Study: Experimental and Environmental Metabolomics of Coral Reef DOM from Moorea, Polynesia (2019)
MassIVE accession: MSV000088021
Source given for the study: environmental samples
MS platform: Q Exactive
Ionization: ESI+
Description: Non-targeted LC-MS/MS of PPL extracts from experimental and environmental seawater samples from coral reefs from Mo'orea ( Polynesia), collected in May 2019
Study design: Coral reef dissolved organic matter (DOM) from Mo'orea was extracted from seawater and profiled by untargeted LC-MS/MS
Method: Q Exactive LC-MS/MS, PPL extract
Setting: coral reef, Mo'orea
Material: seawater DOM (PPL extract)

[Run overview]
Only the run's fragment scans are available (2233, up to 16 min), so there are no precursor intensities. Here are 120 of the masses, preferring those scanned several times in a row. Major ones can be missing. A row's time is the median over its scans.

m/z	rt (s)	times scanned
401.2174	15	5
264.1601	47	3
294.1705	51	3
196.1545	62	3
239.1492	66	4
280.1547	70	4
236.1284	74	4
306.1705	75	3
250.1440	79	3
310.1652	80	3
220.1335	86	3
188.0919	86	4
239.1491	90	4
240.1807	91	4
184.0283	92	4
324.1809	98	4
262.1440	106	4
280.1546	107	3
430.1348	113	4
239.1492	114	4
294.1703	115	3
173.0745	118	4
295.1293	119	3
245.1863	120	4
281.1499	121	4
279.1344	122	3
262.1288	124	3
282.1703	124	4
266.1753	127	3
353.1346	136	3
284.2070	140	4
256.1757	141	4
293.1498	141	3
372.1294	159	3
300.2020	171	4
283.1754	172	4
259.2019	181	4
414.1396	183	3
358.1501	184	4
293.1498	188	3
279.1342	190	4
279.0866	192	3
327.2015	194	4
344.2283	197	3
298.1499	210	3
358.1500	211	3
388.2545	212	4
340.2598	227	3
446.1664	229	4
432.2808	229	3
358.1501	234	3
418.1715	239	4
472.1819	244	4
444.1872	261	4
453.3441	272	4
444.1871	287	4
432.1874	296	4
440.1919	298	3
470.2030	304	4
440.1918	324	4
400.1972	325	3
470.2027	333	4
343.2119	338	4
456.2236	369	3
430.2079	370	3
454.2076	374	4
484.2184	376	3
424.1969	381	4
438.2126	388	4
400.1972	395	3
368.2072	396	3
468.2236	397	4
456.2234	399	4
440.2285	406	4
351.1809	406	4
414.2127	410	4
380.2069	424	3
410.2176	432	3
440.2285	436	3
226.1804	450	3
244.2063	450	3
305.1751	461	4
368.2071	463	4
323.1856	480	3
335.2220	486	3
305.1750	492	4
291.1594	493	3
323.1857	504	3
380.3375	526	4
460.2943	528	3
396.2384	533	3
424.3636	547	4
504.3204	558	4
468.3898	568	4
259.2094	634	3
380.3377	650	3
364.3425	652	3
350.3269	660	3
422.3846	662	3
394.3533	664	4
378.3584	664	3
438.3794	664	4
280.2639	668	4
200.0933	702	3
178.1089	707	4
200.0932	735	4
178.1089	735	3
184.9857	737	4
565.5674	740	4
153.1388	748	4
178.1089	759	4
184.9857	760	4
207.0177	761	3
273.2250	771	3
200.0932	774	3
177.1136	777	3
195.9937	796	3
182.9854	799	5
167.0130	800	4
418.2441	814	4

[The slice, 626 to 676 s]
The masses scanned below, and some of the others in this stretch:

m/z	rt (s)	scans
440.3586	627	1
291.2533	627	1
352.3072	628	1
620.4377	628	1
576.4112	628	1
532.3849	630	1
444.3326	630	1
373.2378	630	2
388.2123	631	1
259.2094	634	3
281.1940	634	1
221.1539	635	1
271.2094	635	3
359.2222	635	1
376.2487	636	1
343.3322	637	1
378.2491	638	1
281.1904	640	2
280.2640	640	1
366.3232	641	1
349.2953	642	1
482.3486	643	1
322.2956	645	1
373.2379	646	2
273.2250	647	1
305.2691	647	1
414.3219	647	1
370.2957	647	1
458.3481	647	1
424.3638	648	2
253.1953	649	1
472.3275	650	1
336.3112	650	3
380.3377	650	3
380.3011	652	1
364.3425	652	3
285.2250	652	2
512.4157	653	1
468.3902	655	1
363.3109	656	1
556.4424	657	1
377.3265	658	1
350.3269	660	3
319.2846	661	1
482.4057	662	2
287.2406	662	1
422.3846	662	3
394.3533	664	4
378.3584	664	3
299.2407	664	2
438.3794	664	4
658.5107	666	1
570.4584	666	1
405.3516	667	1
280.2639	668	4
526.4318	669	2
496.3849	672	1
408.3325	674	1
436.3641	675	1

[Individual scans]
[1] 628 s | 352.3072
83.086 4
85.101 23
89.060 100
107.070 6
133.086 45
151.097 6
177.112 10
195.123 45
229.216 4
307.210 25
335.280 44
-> Neutral losses: NH3 to 335.280. Fragments with one fitting formula: 151.097 C6H15O4+, 133.086 C6H13O3+, 107.070 C4H11O3+, 89.060 C4H9O2+, 85.101 C6H13+. Possible markers: 133.086 (polyethylene glycol unit), 89.060 (polyethylene glycol unit). Formula: undetermined. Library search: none.

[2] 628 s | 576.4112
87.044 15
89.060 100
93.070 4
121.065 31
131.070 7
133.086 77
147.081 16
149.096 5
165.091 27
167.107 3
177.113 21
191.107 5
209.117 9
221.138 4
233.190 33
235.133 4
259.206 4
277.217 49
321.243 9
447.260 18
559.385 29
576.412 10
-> [M+NH4]+ of C30H54O9; best candidate, uncertain: Anapoe-X-114, CC(C)(C)CC(C)(C)c1ccc(OCCOCCOCCOCCOCCOCCOCCOCCO)cc1.
Peaks: 87.044 = C4H7O2+; 89.060 = C4H9O2+; 121.065 = C8H9O+; 131.070 = C6H11O3+; 133.086 = C6H13O3+; 147.081 = C10H11O+; 149.096 = C10H13O+; 165.091 = C10H13O2+; 177.113 = C8H17O4+; 191.107 = C12H15O2+; 209.117 = C12H17O3+; 221.138 = C10H21O5+; 233.190 = C16H25O+; 259.206 = C18H27O+; 277.217 = C18H29O2+; 447.260 = C22H39O9+; 559.385 = C30H55O9+ (loss of NH3); 576.412 = precursor
Chance of each structure for C30H54O9 [M+NH4]+: Anapoe-X-114, CC(C)(C)CC(C)(C)c1ccc(OCCOCCOCCOCCOCCOCCOCCOCCO)cc1, p=0.53; CCCCCCCCc1ccc(OCCOCCOCCOCCOCCOCCOCCOCCO)cc1, p=0.11; something else, p=0.36

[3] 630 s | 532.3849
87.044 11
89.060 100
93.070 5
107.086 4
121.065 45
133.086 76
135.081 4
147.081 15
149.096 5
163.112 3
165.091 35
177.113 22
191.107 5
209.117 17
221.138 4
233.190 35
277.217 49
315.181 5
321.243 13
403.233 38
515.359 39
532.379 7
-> Likely CC(C)(C)CC(C)(C)c1ccc(OCCOCCOCCOCCOCCOCCOCCO)cc1 (C28H50O8, [M+NH4]+).
Peaks: 87.044 = C4H7O2+; 93.070 = C7H9+; 121.065 = C8H9O+; 147.081 = C10H11O+; 149.096 = C10H13O+; 165.091 = C10H13O2+; 191.107 = C12H15O2+; 209.117 = C12H17O3+; 233.190 = C16H25O+ from *CCOc1ccc(C(C)(C)CC(C)(C)C)cc1; 277.217 = C18H29O2+ from *CCOCCOc1ccc(C(C)(C)CC(C)(C)C)cc1; 315.181 = C16H27O6+; 403.233 = C20H35O8+ from *c1ccc(OCCOCCOCCOCCOCCOCCOCCO)cc1; 515.359 = C28H51O8+ (loss of NH3); 532.379 = precursor
Chance of each structure for C28H50O8 [M+NH4]+: CC(C)(C)CC(C)(C)c1ccc(OCCOCCOCCOCCOCCOCCOCCO)cc1, p=0.78; something else, p=0.22

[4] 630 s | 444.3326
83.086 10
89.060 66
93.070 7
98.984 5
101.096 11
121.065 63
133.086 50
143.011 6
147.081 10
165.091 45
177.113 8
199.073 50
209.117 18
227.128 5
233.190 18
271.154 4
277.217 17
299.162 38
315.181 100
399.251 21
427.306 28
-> [M+NH4]+ of C24H42O6; a weak lead is CC(C)(C)CC(C)(C)c1ccc(OCCOCCOCCOCCOCCO)cc1 or something close to it.
Peaks: 83.086 = C6H11+; 93.070 = C7H9+; 101.096 = C6H13O+; 121.065 = C8H9O+; 147.081 = C10H11O+; 165.091 = C10H13O2+; 209.117 = C12H17O3+; 227.128 = C12H19O4+; 233.190 = C16H25O+; 315.181 = C16H27O6+; 427.306 = C24H43O6+ (loss of NH3)
Chance of each structure for C24H42O6 [M+NH4]+: CC(C)(C)CC(C)(C)c1ccc(OCCOCCOCCOCCOCCO)cc1, p=0.35; something else, p=0.65

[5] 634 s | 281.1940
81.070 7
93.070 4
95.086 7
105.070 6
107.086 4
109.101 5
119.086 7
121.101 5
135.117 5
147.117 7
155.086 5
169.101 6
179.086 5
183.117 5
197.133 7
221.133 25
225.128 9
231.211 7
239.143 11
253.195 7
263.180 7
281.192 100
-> Fragments with one fitting formula: 147.117 C11H15+, 135.117 C10H15+, 121.101 C9H13+, 119.086 C9H11+, 109.101 C8H13+, 107.086 C8H11+, 105.070 C8H9+, 95.086 C7H11+, 93.070 C7H9+, 81.070 C6H9+. Formula: undetermined. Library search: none.

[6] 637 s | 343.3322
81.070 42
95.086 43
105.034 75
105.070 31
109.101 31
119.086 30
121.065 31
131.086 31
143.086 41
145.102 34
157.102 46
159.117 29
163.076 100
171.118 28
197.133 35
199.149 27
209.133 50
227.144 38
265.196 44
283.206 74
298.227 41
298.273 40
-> Tentative composition C20H43N2O2+. The call may need more than this one scan.

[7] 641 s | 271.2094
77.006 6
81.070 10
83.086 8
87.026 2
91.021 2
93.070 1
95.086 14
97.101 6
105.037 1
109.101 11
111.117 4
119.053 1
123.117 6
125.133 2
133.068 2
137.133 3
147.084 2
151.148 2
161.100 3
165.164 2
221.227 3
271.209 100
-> C16H31OS+; most likely C16H30OS as [M+H]+. No structure assigned.
Peaks: 77.006 = C2H5OS+; 81.070 = C6H9+; 83.086 = C6H11+; 87.026 = C4H7S+; 91.021 = C3H7OS+; 93.070 = C7H9+; 95.086 = C7H11+; 97.101 = C7H13+; 105.037 = C4H9OS+; 109.101 = C8H13+; 111.117 = C8H15+; 119.053 = C5H11OS+; 123.117 = C9H15+; 125.133 = C9H17+; 133.068 = C6H13OS+; 137.133 = C10H17+; 147.084 = C7H15OS+; 151.148 = C11H19+; 161.100 = C8H17OS+; 165.164 = C12H21+; 221.227 = C16H29+ (loss of H2OS); 271.209 = precursor

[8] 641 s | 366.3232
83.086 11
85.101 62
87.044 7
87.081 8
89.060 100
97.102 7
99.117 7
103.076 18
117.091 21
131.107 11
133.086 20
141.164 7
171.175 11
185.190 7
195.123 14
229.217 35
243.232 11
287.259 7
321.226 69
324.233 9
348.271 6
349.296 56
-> Neutral losses: NH3 to 349.296. Fragments with one fitting formula: 141.164 C10H21+, 133.086 C6H13O3+, 131.107 C7H15O2+, 117.091 C6H13O2+, 103.076 C5H11O2+, 99.117 C7H15+, 97.102 C7H13+, 89.060 C4H9O2+, 87.081 C5H11O+, 87.044 C4H7O2+, 85.101 C6H13+, 83.086 C6H11+. Possible markers: 133.086 (polyethylene glycol unit), 89.060 (polyethylene glycol unit). Formula: undetermined. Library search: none.

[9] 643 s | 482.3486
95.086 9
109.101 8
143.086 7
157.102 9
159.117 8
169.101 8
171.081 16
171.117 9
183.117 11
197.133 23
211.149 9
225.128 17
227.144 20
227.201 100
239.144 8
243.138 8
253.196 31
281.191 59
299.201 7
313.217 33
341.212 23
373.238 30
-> The ion is C27H48NO6+. A better scan would help confirm this.
Peaks: 95.086 = C7H11+; 109.101 = C8H13+; 143.086 = C11H11+; 157.102 = C12H13+; 159.117 = C12H15+; 169.101 = C13H13+; 171.081 = C12H11O+; 171.117 = C13H15+; 183.117 = C14H15+; 197.133 = C15H17+; 211.149 = C16H19+; 225.128 = C16H17O+; 227.144 = C16H19O+; 227.201 = C14H27O2+; 239.144 = C17H19O+; 243.138 = C16H19O2+; 253.196 = C19H25+

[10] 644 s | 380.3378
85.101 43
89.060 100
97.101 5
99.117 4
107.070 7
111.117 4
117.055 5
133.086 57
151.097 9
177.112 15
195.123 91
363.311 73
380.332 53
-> Neutral losses: NH3 to 363.311. Fragments with one fitting formula: 151.097 C6H15O4+, 133.086 C6H13O3+, 107.070 C4H11O3+, 89.060 C4H9O2+, 85.101 C6H13+. Possible markers: 133.086 (polyethylene glycol unit), 89.060 (polyethylene glycol unit). Formula: undetermined. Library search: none.

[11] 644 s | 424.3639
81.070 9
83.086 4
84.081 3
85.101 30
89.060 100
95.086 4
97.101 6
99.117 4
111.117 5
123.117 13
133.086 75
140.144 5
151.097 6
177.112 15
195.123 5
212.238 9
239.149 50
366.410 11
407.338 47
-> [M+NH4]+ of C22H46O6; probably Laureth-5, CCCCCCCCCCCCOCCOCCOCCOCCOCCO or a near isomer. Likely class: Organooxygen compounds.
Peaks: 81.070 = C6H9+; 85.101 = C6H13+; 97.101 = C7H13+; 99.117 = C7H15+; 111.117 = C8H15+; 123.117 = C9H15+; 151.097 = C6H15O4+; 195.123 = C8H19O5+; 212.238 = C14H30N+; 239.149 = C10H23O6+; 407.338 = C22H47O6+ (loss of NH3)

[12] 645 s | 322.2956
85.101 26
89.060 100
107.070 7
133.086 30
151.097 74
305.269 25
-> [M+NH4]+ of C17H36O4; a weak lead is 2-[2-(2-undecoxyethoxy)ethoxy]ethanol, CCCCCCCCCCCOCCOCCOCCO or something close to it. Likely class: Organooxygen compounds.
Peaks: 85.101 = C6H13+; 107.070 = C4H11O3+; 151.097 = C6H15O4+; 305.269 = C17H37O4+ (loss of NH3)

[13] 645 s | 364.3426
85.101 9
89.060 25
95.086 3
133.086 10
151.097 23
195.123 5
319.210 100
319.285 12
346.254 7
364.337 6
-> Tentative composition C20H46NO4+.

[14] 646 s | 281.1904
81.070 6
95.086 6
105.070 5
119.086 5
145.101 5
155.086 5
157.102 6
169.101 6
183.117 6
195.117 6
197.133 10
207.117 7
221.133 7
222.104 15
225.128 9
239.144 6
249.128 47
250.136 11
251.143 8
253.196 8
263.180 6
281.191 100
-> The ion is C20H25O+.
Peaks: 81.070 = C6H9+; 95.086 = C7H11+; 105.070 = C8H9+; 119.086 = C9H11+; 145.101 = C11H13+; 155.086 = C12H11+; 157.102 = C12H13+; 169.101 = C13H13+; 183.117 = C14H15+ (loss of C6H10O); 195.117 = C15H15+ (loss of C5H10O); 197.133 = C15H17+ (loss of C5H8O); 207.117 = C16H15+ (loss of C4H10O); 221.133 = C17H17+ (loss of C3H8O); 225.128 = C16H17O+ (loss of C4H8); 239.144 = C17H19O+ (loss of C3H6); 251.143 = C18H19O+ (loss of C2H6); 253.196 = C19H25+ (loss of CO); 263.180 = C20H23+ (loss of H2O); 281.191 = precursor

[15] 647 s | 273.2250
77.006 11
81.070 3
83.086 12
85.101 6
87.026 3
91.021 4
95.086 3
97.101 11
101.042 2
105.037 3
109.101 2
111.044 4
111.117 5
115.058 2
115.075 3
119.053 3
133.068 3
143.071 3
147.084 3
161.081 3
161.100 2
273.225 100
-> C16H33OS+; most likely C16H32OS as [M+H]+. No structure assigned.
Peaks: 77.006 = C2H5OS+; 81.070 = C6H9+; 83.086 = C6H11+; 85.101 = C6H13+; 87.026 = C4H7S+; 91.021 = C3H7OS+; 95.086 = C7H11+; 97.101 = C7H13+; 101.042 = C5H9S+; 105.037 = C4H9OS+; 109.101 = C8H13+; 111.117 = C8H15+; 115.058 = C6H11S+; 119.053 = C5H11OS+; 133.068 = C6H13OS+; 147.084 = C7H15OS+; 161.100 = C8H17OS+; 273.225 = precursor

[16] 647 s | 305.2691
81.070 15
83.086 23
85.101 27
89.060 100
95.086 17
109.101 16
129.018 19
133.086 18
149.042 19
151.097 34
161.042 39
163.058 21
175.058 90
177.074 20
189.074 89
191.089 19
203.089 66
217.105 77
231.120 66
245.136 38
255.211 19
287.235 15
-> Appears at about the same time as scan 12, and the two masses fit one molecule, C17H36O4, as [M+NH4]+ there and [M+H]+ here. So this ion is probably C17H37O4+.

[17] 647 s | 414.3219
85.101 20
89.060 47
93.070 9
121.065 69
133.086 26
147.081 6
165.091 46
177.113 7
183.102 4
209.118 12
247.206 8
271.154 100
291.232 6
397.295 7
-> C23H44NO5+; most likely C23H40O5 as [M+NH4]+. No structure assigned.
Peaks: 85.101 = C6H13+; 93.070 = C7H9+; 121.065 = C8H9O+; 147.081 = C10H11O+; 165.091 = C10H13O2+; 183.102 = C10H15O3+; 209.118 = C12H17O3+; 271.154 = C14H23O5+; 397.295 = C23H41O5+ (loss of NH3)

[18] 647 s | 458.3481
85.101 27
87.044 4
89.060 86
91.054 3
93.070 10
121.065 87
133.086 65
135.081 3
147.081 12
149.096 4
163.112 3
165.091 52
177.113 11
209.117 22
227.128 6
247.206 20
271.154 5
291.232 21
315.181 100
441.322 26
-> C25H48NO6+; most likely C25H44O6 as [M+NH4]+. No structure assigned. Likely class: Benzene and substituted derivatives.
Peaks: 85.101 = C6H13+; 87.044 = C4H7O2+; 93.070 = C7H9+; 121.065 = C8H9O+; 147.081 = C10H11O+; 149.096 = C10H13O+; 165.091 = C10H13O2+; 209.117 = C12H17O3+; 227.128 = C12H19O4+; 247.206 = C17H27O+; 271.154 = C14H23O5+; 315.181 = C16H27O6+; 441.322 = C25H45O6+ (loss of NH3)
Chance of each structure for C25H44O6 [M+NH4]+: CCCCCCC(C)(C)c1ccc(OCCOCCOCCOCCOCCO)cc1, p=0.28; CCCCCCCCCc1ccc(OCCOCCOCCOCCOCCO)cc1, p=0.14; something else, p=0.58

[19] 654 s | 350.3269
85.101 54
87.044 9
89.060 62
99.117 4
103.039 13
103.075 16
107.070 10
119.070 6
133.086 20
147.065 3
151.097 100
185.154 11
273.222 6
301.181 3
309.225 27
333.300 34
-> [M+NH4]+ of C19H40O4; a weak lead is 2-[2-(2-tridecoxyethoxy)ethoxy]ethanol, CCCCCCCCCCCCCOCCOCCOCCO or something close to it. Likely class: Organooxygen compounds.
Peaks: 85.101 = C6H13+; 87.044 = C4H7O2+; 103.039 = C4H7O3+; 103.075 = C5H11O2+; 107.070 = C4H11O3+; 119.070 = C5H11O3+; 151.097 = C6H15O4+; 185.154 = C11H21O2+; 333.300 = C19H41O4+ (loss of NH3)

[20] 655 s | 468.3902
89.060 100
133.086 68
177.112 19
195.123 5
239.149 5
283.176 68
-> C24H54NO7+; most likely C24H50O7 as [M+NH4]+. No structure assigned.
Peaks: 195.123 = C8H19O5+; 239.149 = C10H23O6+; 283.176 = C12H27O7+
Chance of each structure for C24H50O7 [M+NH4]+: Hexaethylene glycol monododecyl ether, CCCCCCCCCCCCOCCOCCOCCOCCOCCOCCO, p=0.38; CCCCCCCCCCC(C)OCCOCCOCCOCCOCCOCCO (in silico), p=0.05; something else, p=0.57

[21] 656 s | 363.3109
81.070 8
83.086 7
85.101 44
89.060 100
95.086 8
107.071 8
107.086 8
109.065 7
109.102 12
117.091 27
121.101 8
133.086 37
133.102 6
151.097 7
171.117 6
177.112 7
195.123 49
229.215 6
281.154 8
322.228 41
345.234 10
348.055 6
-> [M+H]+ of C20H42O5; a weak lead is 3,6,9,12-Tetraoxatetracosan-1-ol, CCCCCCCCCCCCOCCOCCOCCOCCO or something close to it. Likely class: Organooxygen compounds.
Peaks: 81.070 = C6H9+; 83.086 = C6H11+; 85.101 = C6H13+; 95.086 = C7H11+; 107.071 = C4H11O3+; 107.086 = C8H11+; 109.065 = C7H9O+; 109.102 = C8H13+; 117.091 = C6H13O2+; 121.101 = C9H13+; 133.102 = C10H13+; 151.097 = C6H15O4+; 195.123 = C8H19O5+
Chance of each structure for C20H42O5 [M+H]+: 3,6,9,12-Tetraoxatetracosan-1-ol, CCCCCCCCCCCCOCCOCCOCCOCCO, p=0.29; 2-[2-[2-[2-(3-methylundecoxy)ethoxy]ethoxy]ethoxy]ethanol, CCCCCCCCC(C)CCOCCOCCOCCOCCO, p=0.03; something else, p=0.68

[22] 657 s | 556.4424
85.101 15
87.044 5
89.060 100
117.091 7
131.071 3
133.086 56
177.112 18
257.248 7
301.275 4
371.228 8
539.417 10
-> [M+NH4]+ of C28H58O9; a weak lead is Octaethylene glycol monododecyl ether, CCCCCCCCCCCCOCCOCCOCCOCCOCCOCCOCCOCCO or something close to it. Likely class: Organooxygen compounds.
Peaks: 85.101 = C6H13+; 87.044 = C4H7O2+; 89.060 = C4H9O2+; 117.091 = C6H13O2+; 133.086 = C6H13O3+; 177.112 = C8H17O4+; 257.248 = C16H33O2+; 301.275 = C18H37O3+; 371.228 = C16H35O9+; 539.417 = C28H59O9+ (loss of NH3)

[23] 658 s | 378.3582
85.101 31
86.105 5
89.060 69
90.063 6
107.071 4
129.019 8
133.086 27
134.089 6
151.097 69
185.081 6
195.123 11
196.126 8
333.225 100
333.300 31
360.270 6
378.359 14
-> Tentative composition C21H48NO4+.
Peaks: 85.101 = C6H13+; 107.071 = C4H11O3+; 151.097 = C6H15O4+; 333.300 = C19H41O4+ (loss of C2H7N); 378.359 = precursor

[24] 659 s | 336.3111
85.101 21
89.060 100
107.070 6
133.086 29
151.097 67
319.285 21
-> [M+NH4]+ of C18H38O4; probably Triethylene Glycol Monododecyl Ether, CCCCCCCCCCCCOCCOCCOCCO or a near isomer. Likely class: Organooxygen compounds.
Peaks: 85.101 = C6H13+; 107.070 = C4H11O3+; 151.097 = C6H15O4+; 319.285 = C18H39O4+ (loss of NH3)

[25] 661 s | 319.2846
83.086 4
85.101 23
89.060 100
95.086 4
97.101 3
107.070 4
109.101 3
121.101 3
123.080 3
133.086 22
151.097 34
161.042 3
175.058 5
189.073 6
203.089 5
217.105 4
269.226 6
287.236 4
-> [M+H]+ of C18H38O4; probably Triethylene Glycol Monododecyl Ether, CCCCCCCCCCCCOCCOCCOCCO or a near isomer. Likely class: Organooxygen compounds.
Peaks: 85.101 = C6H13+; 107.070 = C4H11O3+; 151.097 = C6H15O4+

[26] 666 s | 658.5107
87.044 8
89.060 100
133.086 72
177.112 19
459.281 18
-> C33H72NO11+; most likely C33H68O11 as [M+NH4]+. No structure assigned. Likely class: Organooxygen compounds.
Peaks: 87.044 = C4H7O2+; 89.060 = C4H9O2+; 133.086 = C6H13O3+; 177.112 = C8H17O4+; 459.281 = C20H43O11+
Chance of each structure for C33H68O11 [M+NH4]+: C13-Alcohol-10-ethoxylate, CCCCCCCCCCCCCOCCOCCOCCOCCOCCOCCOCCOCCOCCOCCO, p=0.23; CCCCCCCCCCCC(C)OCCOCCOCCOCCOCCOCCOCCOCCOCCOCCO, p=0.20; CC(C)CCCCCCCCCCOCCOCCOCCOCCOCCOCCOCCOCCOCCOCCO, p=0.05; something else, p=0.52

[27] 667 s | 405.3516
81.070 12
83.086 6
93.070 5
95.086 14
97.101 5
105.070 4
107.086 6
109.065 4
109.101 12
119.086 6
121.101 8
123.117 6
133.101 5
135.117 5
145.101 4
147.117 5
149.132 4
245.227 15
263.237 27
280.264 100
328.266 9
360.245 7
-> Fragments with one fitting formula: 133.101 C10H13+, 123.117 C9H15+, 121.101 C9H13+, 119.086 C9H11+, 109.101 C8H13+, 107.086 C8H11+, 97.101 C7H13+, 95.086 C7H11+, 93.070 C7H9+, 83.086 C6H11+, 81.070 C6H9+. Formula: undetermined. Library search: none.

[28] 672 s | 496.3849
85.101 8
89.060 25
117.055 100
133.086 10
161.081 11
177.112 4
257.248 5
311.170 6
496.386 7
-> [M+NH4]+ of C25H50O8; probably CCCCCCCCCCCCOCCOCCOCCOCCOCCOCC(=O)OC or a near isomer. Likely class: Carboxylic acids and derivatives.
Peaks: 85.101 = C6H13+; 89.060 = C4H9O2+; 117.055 = C5H9O3+; 133.086 = C6H13O3+; 161.081 = C7H13O4+; 257.248 = C16H33O2+; 311.170 = C13H27O8+; 496.386 = precursor

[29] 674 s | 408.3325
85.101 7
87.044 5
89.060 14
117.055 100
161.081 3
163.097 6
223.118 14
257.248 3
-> [M+NH4]+ of C21H42O6; probably methyl 2-[2-[2-(2-dodecoxyethoxy)ethoxy]ethoxy]acetate, CCCCCCCCCCCCOCCOCCOCCOCC(=O)OC or a near isomer. Likely class: Carboxylic acids and derivatives.
Peaks: 85.101 = C6H13+; 87.044 = C4H7O2+; 117.055 = C5H9O3+; 163.097 = C7H15O4+; 223.118 = C9H19O6+

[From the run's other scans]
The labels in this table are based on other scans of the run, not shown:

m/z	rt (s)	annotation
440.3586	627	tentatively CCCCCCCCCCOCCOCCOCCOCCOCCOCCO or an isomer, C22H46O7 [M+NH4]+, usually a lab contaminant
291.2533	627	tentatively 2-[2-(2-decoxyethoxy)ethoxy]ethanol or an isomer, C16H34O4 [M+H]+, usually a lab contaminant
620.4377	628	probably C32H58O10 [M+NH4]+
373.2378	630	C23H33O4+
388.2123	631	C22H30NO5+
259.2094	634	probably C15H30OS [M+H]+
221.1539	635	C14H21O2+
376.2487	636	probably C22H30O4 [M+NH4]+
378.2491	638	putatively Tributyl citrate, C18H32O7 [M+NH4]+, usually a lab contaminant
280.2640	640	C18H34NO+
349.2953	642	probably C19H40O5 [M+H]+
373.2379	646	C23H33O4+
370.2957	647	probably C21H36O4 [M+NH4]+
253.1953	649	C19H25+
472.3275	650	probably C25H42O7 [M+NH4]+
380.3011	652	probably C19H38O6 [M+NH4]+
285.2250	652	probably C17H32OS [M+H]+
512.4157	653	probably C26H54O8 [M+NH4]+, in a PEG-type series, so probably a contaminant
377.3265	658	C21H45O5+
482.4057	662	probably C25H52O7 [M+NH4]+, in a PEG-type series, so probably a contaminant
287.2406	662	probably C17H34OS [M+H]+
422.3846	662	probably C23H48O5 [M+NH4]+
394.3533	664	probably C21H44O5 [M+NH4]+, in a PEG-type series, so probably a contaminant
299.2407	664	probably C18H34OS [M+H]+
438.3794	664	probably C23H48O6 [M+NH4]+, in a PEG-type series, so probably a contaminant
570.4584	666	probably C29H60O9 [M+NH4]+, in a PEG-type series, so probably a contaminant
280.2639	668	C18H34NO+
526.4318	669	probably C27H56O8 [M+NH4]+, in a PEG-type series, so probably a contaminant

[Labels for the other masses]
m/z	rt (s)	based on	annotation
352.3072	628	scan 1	unlabelled
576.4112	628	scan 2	tentatively Anapoe-X-114, C30H54O9 [M+NH4]+, usually a lab contaminant
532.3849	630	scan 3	likely CC(C)(C)CC(C)(C)c1ccc(OCCOCCOCCOCCOCCOCCOCCO)cc1, C28H50O8 [M+NH4]+, usually a lab contaminant
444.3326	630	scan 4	tentatively CC(C)(C)CC(C)(C)c1ccc(OCCOCCOCCOCCOCCO)cc1 or an isomer, C24H42O6 [M+NH4]+, usually a lab contaminant
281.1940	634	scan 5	unlabelled
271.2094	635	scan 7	probably C16H30OS [M+H]+
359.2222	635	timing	probably [M+H]+ of the molecule that gives 376.2487 (C22H30O4)
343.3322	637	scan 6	tentatively C20H43N2O2+
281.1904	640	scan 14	C20H25O+
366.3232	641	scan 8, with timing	probably [M+NH4]+ of the molecule that gives 349.2953 (C19H40O5)
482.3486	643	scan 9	probably C27H48NO6+
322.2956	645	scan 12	tentatively 2-[2-(2-undecoxyethoxy)ethoxy]ethanol or an isomer, C17H36O4 [M+NH4]+, usually a lab contaminant
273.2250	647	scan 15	probably C16H32OS [M+H]+
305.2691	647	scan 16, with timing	probably [M+H]+ of the molecule that gives 322.2956 (tentatively 2-[2-(2-undecoxyethoxy)ethoxy]ethanol or an isomer), usually a lab contaminant
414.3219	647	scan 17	probably C23H40O5 [M+NH4]+
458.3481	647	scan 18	probably C25H44O6 [M+NH4]+
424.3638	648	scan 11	likely Laureth-5 or an isomer, C22H46O6 [M+NH4]+, usually a lab contaminant
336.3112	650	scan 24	likely Triethylene Glycol Monododecyl Ether or an isomer, C18H38O4 [M+NH4]+, usually a lab contaminant
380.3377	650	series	probably a PEG-type polymer or detergent, in a series 44.026 Da apart in neutral mass
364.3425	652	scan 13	tentatively C20H46NO4+
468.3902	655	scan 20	probably C24H50O7 [M+NH4]+, in a PEG-type series, so probably a contaminant
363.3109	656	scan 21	tentatively 3,6,9,12-Tetraoxatetracosan-1-ol or an isomer, C20H42O5 [M+H]+, usually a lab contaminant
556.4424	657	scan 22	tentatively Octaethylene glycol monododecyl ether or an isomer, C28H58O9 [M+NH4]+, usually a lab contaminant
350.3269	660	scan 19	tentatively 2-[2-(2-tridecoxyethoxy)ethoxy]ethanol or an isomer, C19H40O4 [M+NH4]+, usually a lab contaminant
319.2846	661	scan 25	likely Triethylene Glycol Monododecyl Ether or an isomer, C18H38O4 [M+H]+, usually a lab contaminant
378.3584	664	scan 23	tentatively C21H48NO4+
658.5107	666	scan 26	probably C33H68O11 [M+NH4]+
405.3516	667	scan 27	unlabelled
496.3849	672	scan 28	likely CCCCCCCCCCCCOCCOCCOCCOCCOCCOCC(=O)OC or an isomer, C25H50O8 [M+NH4]+, usually a lab contaminant
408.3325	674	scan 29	likely methyl 2-[2-[2-(2-dodecoxyethoxy)ethoxy]ethoxy]acetate or an isomer, C21H42O6 [M+NH4]+, usually a lab contaminant
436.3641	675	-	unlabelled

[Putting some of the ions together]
- At 636 s, 2 masses probably come from one molecule, C22H30O4: 376.2487 [M+NH4]+ and 359.2222 [M+H]+.
- At 642 s, 2 masses probably come from one molecule, C19H40O5: 349.2953 [M+H]+ and 366.3232 [M+NH4]+.
- At 645 s, 2 masses probably come from one molecule, tentatively 2-[2-(2-undecoxyethoxy)ethoxy]ethanol or an isomer (C17H36O4), usually a lab contaminant: 322.2956 [M+NH4]+ and 305.2691 [M+H]+.